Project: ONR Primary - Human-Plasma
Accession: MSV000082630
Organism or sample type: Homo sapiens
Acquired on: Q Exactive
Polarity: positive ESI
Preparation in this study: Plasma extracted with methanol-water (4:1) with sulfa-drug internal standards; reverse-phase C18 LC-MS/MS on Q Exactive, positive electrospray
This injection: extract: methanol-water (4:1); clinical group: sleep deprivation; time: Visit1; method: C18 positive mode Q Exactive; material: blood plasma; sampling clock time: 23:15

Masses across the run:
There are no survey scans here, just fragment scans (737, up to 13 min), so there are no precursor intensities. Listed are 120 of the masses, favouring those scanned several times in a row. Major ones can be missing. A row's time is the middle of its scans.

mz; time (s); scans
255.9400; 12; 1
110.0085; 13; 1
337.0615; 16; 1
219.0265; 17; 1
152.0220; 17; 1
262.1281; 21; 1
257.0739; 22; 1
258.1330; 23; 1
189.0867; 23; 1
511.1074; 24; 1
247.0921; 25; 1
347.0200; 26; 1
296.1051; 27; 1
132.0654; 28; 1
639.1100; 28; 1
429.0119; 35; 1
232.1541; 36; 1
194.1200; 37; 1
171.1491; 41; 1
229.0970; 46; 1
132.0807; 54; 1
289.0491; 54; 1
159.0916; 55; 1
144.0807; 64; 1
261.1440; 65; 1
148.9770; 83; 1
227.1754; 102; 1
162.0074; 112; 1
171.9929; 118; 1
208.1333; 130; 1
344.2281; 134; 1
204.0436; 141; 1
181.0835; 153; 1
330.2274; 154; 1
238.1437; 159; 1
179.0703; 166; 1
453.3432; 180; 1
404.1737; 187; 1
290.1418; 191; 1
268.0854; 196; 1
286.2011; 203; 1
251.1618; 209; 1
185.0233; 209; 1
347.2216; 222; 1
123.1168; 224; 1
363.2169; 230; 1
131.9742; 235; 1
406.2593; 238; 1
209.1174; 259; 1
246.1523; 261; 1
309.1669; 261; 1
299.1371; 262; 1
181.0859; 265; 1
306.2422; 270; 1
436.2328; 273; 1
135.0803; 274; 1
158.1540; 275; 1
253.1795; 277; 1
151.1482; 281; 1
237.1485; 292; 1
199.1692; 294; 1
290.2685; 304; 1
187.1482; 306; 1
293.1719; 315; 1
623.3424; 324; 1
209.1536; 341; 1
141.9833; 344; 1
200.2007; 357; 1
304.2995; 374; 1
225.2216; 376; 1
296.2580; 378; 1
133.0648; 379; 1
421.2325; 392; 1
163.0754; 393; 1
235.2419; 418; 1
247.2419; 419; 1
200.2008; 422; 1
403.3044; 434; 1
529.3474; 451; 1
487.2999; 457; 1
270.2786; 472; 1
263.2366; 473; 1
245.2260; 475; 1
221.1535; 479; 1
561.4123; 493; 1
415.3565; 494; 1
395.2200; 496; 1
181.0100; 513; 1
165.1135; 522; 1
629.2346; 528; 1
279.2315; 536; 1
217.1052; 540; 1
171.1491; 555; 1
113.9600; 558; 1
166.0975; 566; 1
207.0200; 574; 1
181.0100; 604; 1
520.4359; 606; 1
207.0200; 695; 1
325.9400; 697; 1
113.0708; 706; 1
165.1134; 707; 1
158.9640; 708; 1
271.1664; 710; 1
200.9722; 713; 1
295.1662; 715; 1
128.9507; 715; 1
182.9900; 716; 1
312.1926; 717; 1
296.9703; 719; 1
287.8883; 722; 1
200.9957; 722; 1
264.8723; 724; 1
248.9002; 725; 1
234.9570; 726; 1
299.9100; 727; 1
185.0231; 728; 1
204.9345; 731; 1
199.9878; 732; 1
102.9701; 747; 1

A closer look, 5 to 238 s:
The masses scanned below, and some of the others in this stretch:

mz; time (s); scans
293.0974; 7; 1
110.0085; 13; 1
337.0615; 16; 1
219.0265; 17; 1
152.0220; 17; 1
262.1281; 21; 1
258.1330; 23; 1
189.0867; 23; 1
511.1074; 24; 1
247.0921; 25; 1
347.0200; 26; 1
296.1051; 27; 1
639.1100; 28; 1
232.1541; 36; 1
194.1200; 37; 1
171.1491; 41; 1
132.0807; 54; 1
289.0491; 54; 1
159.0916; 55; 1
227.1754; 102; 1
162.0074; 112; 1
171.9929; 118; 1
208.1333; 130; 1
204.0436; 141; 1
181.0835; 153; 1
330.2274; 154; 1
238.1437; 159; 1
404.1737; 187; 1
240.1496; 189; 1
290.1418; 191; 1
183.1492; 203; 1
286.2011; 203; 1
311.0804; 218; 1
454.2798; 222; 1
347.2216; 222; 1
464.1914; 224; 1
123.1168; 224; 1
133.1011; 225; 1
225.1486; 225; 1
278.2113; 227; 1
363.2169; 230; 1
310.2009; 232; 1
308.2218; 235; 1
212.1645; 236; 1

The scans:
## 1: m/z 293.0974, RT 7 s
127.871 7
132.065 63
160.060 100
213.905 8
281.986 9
[M+H]+ of C10H16N2O8; best candidate, uncertain: EDTA, O=C(O)CN(CCN(CC(=O)O)CC(=O)O)CC(=O)O. (p = 0.58). Class: Carboxylic acids and derivatives.
Ranked candidates for C10H16N2O8 [M+H]+:
EDTA, O=C(O)CN(CCN(CC(=O)O)CC(=O)O)CC(=O)O, p=58%
O=COCN(CCN(CC(=O)O)CC(=O)O)COC=O, p=14%
EDDS, O=C(O)CC(NCCNC(CC(=O)O)C(=O)O)C(=O)O, p=4%
not listed, p=24%
Fragment ions:
132.065 = C5H10NO3+
160.060 = C6H10NO4+

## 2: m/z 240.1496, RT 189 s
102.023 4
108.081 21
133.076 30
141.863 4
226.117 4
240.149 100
[M+H]+ of C15H17N3; best candidate, uncertain: Ditolylguanidine, Cc1ccccc1N=C(N)Nc1ccccc1C. (p = 0.68). Class: Benzene and substituted derivatives.
Ranked candidates for C15H17N3 [M+H]+:
Ditolylguanidine, Cc1ccccc1N=C(N)Nc1ccccc1C, p=68%
not listed, p=32%
Fragment ions:
108.081 = C7H10N+
133.076 = C8H9N2+
240.149 = C15H18N3+ (precursor)

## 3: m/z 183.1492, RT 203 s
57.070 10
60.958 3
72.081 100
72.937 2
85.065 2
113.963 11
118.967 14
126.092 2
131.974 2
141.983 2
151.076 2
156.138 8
The ion is C10H19N2O+. (p = 1.00).
Fragment ions:
57.070 = C4H9+
72.081 = C4H10N+
156.138 = C9H18NO+

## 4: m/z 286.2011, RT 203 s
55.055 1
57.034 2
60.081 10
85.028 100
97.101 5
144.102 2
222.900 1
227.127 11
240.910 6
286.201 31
Lipid: CAR 8:1 (C15H27NO4, [M+H]+).
Fragment ions:
60.081 = C3H10N+
85.028 = C4H5O2+
97.101 = C7H13+
227.127 = C12H19O4+
286.201 = C15H28NO4+ (precursor)

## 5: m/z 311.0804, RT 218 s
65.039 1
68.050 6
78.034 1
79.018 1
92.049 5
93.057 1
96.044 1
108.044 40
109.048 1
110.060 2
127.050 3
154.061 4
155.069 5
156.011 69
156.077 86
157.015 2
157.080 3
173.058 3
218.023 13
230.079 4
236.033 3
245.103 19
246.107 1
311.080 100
C12H14N4O4S, seen as [M+H]+. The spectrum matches Sulfadimethoxine, COc1cc(NS(=O)(=O)c2ccc(N)cc2)nc(OC)n1 (MSI level 2). Alternative with the same formula: Sulfadoxine (COc1ncnc(NS(=O)(=O)c2ccc(N)cc2)c1OC). Belongs to Benzene and substituted derivatives.
Fragment ions:
65.039 = C5H5+
92.049 = C6H6N+
108.044 = C6H6NO+
110.060 = C6H8NO+
127.050 = C5H7N2O2+
154.061 = C6H8N3O2+
156.011 = C6H6NO2S+
156.077 = C6H10N3O2+
218.023 = C6H8N3O4S+
245.103 = C12H13N4O2+
311.080 = C12H15N4O4S+ (precursor)

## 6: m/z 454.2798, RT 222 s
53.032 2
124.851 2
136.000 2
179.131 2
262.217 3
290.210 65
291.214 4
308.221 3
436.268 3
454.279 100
Likely formula C24H39NO7 ([M+H]+, ion C24H40NO7+). (p = 0.86).
Fragment ions:
262.217 = C17H28NO+
290.210 = C18H28NO2+
308.221 = C18H30NO3+
454.279 = C24H40NO7+ (precursor)

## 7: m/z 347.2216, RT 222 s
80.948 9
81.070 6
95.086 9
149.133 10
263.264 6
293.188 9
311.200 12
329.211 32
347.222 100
The ion is C21H31O4+. (p = 1.00).
Fragment ions:
81.070 = C6H9+
95.086 = C7H11+
149.133 = C11H17+
311.200 = C21H27O2+
329.211 = C21H29O3+
347.222 = C21H31O4+ (precursor)

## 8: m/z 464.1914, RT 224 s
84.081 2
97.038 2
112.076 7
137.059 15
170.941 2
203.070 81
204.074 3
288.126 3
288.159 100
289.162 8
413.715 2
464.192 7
Likely formula C23H29NO9 ([M+H]+, ion C23H30NO9+). (p = 0.98). Class: Organooxygen compounds.
Ranked candidates for C23H29NO9 [M+H]+:
COc1cc(C=CC=CC(=O)N2CCCCC2)ccc1OC1OC(C(=O)O)C(O)C(O)C1O (in silico), p=21%
COc1ccc(C=CC=CC(=O)N2CCCCC2)cc1OC1OC(C(=O)O)C(O)C(O)C1O (in silico), p=3%
not listed, p=76%
Fragment ions:
112.076 = C6H10NO+
137.059 = C8H9O2+
203.070 = C12H11O3+
288.159 = C17H22NO3+
464.192 = C23H30NO9+ (precursor)

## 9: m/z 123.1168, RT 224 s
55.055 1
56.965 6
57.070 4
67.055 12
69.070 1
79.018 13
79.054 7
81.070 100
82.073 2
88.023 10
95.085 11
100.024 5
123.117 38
The ion is C9H15+. (p = 1.00).
Fragment ions:
67.055 = C5H7+
79.054 = C6H7+
81.070 = C6H9+
95.085 = C7H11+
123.117 = C9H15+ (precursor)

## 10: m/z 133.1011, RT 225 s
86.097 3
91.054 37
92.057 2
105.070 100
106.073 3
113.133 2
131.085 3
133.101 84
The ion is C10H13+. (p = 1.00).
Fragment ions:
91.054 = C7H7+
105.070 = C8H9+
133.101 = C10H13+ (precursor)

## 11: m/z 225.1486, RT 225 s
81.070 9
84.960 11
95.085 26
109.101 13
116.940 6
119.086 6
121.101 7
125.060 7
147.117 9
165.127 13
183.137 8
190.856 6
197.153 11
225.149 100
The ion is C13H21O3+. (p = 0.99).
Fragment ions:
81.070 = C6H9+
95.085 = C7H11+
109.101 = C8H13+
119.086 = C9H11+
121.101 = C9H13+
125.060 = C7H9O2+
147.117 = C11H15+
165.127 = C11H17O+
183.137 = C11H19O2+
197.153 = C12H21O2+
225.149 = C13H21O3+ (precursor)

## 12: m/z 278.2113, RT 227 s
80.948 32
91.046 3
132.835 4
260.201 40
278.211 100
The ion is C17H28NO2+. (p = 0.97).
Fragment ions:
260.201 = C17H26NO+
278.211 = C17H28NO2+ (precursor)

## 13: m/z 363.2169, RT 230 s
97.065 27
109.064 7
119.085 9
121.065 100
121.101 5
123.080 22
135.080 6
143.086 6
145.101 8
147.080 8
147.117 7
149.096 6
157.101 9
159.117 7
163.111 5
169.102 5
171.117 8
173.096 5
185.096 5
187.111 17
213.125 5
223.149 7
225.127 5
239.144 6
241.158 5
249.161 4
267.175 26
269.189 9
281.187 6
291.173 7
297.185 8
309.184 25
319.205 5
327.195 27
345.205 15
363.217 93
Putatively Hydrocortisone (C21H30O5, [M+H]+): CC12CCC(=O)C=C1CCC1C2C(O)CC2(C)C1CCC2(O)C(=O)CO.
Fragment ions:
97.065 = C6H9O+
109.064 = C7H9O+
119.085 = C9H11+
121.065 = C8H9O+
123.080 = C8H11O+
135.080 = C9H11O+
143.086 = C11H11+
145.101 = C11H13+
147.080 = C10H11O+
147.117 = C11H15+
149.096 = C10H13O+
157.101 = C12H13+
159.117 = C12H15+
163.111 = C11H15O+
169.102 = C13H13+
171.117 = C13H15+
173.096 = C12H13O+
185.096 = C13H13O+
187.111 = C13H15O+
241.158 = C17H21O+
269.189 = C19H25O+
291.173 = C21H23O+
297.185 = C20H25O2+
309.184 = C21H25O2+
327.195 = C21H27O3+
345.205 = C21H29O4+
363.217 = C21H31O5+ (precursor)

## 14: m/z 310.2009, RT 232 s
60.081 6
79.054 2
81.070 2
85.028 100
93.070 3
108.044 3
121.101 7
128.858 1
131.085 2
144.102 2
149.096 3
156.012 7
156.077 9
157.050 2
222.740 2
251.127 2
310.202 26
Lipid: CAR 10:3 (C17H27NO4, [M+H]+).
Fragment ions:
60.081 = C3H10N+
85.028 = C4H5O2+
121.101 = C9H13+
310.202 = C17H28NO4+ (precursor)

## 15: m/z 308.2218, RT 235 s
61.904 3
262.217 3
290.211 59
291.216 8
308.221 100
Likely formula C18H29NO3 ([M+H]+, ion C18H30NO3+). (p = 0.99).
Ranked candidates for C18H29NO3 [M+H]+:
1-hydroxy-12-(5-hydroxy-6-methylpyridin-2-yl)dodecan-6-one, Cc1nc(CCCCCCC(=O)CCCCCO)ccc1O, p=6%
12-(4-hydroxyanilino)dodecanoic acid, O=C(O)CCCCCCCCCCCNc1ccc(O)cc1, p=4%
O=C(O)CC1(CN2CC3(CCCCC3)CC2=O)CCCCC1, p=3%
not listed, p=87%
Fragment ions:
262.217 = C17H28NO+
290.211 = C18H28NO2+
308.221 = C18H30NO3+ (precursor)

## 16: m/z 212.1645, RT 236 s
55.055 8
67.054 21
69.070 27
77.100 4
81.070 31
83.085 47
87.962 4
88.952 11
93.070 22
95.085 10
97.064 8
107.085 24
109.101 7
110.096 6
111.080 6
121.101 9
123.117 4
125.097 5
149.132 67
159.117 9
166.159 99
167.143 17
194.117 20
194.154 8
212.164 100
The ion is C12H22NO2+. (p = 1.00).
Fragment ions:
55.055 = C4H7+
67.054 = C5H7+
69.070 = C5H9+
81.070 = C6H9+
83.085 = C6H11+
93.070 = C7H9+
95.085 = C7H11+
97.064 = C6H9O+
107.085 = C8H11+
109.101 = C8H13+
110.096 = C7H12N+
111.080 = C7H11O+
121.101 = C9H13+
123.117 = C9H15+
125.097 = C8H13O+
149.132 = C11H17+
159.117 = C12H15+
166.159 = C11H20N+
167.143 = C11H19O+
194.154 = C12H20NO+
212.164 = C12H22NO2+ (precursor)

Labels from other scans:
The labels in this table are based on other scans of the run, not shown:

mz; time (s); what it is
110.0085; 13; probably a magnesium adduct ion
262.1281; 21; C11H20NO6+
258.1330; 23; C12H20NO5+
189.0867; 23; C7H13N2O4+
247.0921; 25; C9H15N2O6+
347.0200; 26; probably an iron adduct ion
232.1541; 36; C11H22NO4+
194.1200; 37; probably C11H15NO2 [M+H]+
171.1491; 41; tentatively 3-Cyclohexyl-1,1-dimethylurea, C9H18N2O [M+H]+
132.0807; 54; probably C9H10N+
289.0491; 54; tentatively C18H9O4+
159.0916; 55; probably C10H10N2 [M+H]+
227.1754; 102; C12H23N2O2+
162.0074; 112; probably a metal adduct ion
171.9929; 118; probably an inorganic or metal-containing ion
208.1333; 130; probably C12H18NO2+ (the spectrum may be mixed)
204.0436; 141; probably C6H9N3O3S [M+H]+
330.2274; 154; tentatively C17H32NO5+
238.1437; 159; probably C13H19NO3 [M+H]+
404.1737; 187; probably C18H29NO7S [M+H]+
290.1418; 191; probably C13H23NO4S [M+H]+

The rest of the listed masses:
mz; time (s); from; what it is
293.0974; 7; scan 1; tentatively EDTA, C10H16N2O8 [M+H]+, usually a lab contaminant
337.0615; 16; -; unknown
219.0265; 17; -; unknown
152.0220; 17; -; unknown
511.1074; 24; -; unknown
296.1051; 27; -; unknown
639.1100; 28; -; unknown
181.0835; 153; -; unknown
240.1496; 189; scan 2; tentatively Ditolylguanidine, C15H17N3 [M+H]+, usually a lab contaminant
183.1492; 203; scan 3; C10H19N2O+
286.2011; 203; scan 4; CAR 8:1, C15H27NO4 [M+H]+
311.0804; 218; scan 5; putatively Sulfadimethoxine or an isomer, C12H14N4O4S [M+H]+, often an added standard
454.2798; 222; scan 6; probably C24H39NO7 [M+H]+
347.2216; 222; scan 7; C21H31O4+
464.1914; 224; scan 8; probably C23H29NO9 [M+H]+
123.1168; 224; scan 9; C9H15+
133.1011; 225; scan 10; C10H13+
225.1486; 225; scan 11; C13H21O3+
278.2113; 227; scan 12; C17H28NO2+
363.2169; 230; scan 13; putatively Hydrocortisone, C21H30O5 [M+H]+
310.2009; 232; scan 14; CAR 10:3, C17H27NO4 [M+H]+
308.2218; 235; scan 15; probably C18H29NO3 [M+H]+
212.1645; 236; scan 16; C12H22NO2+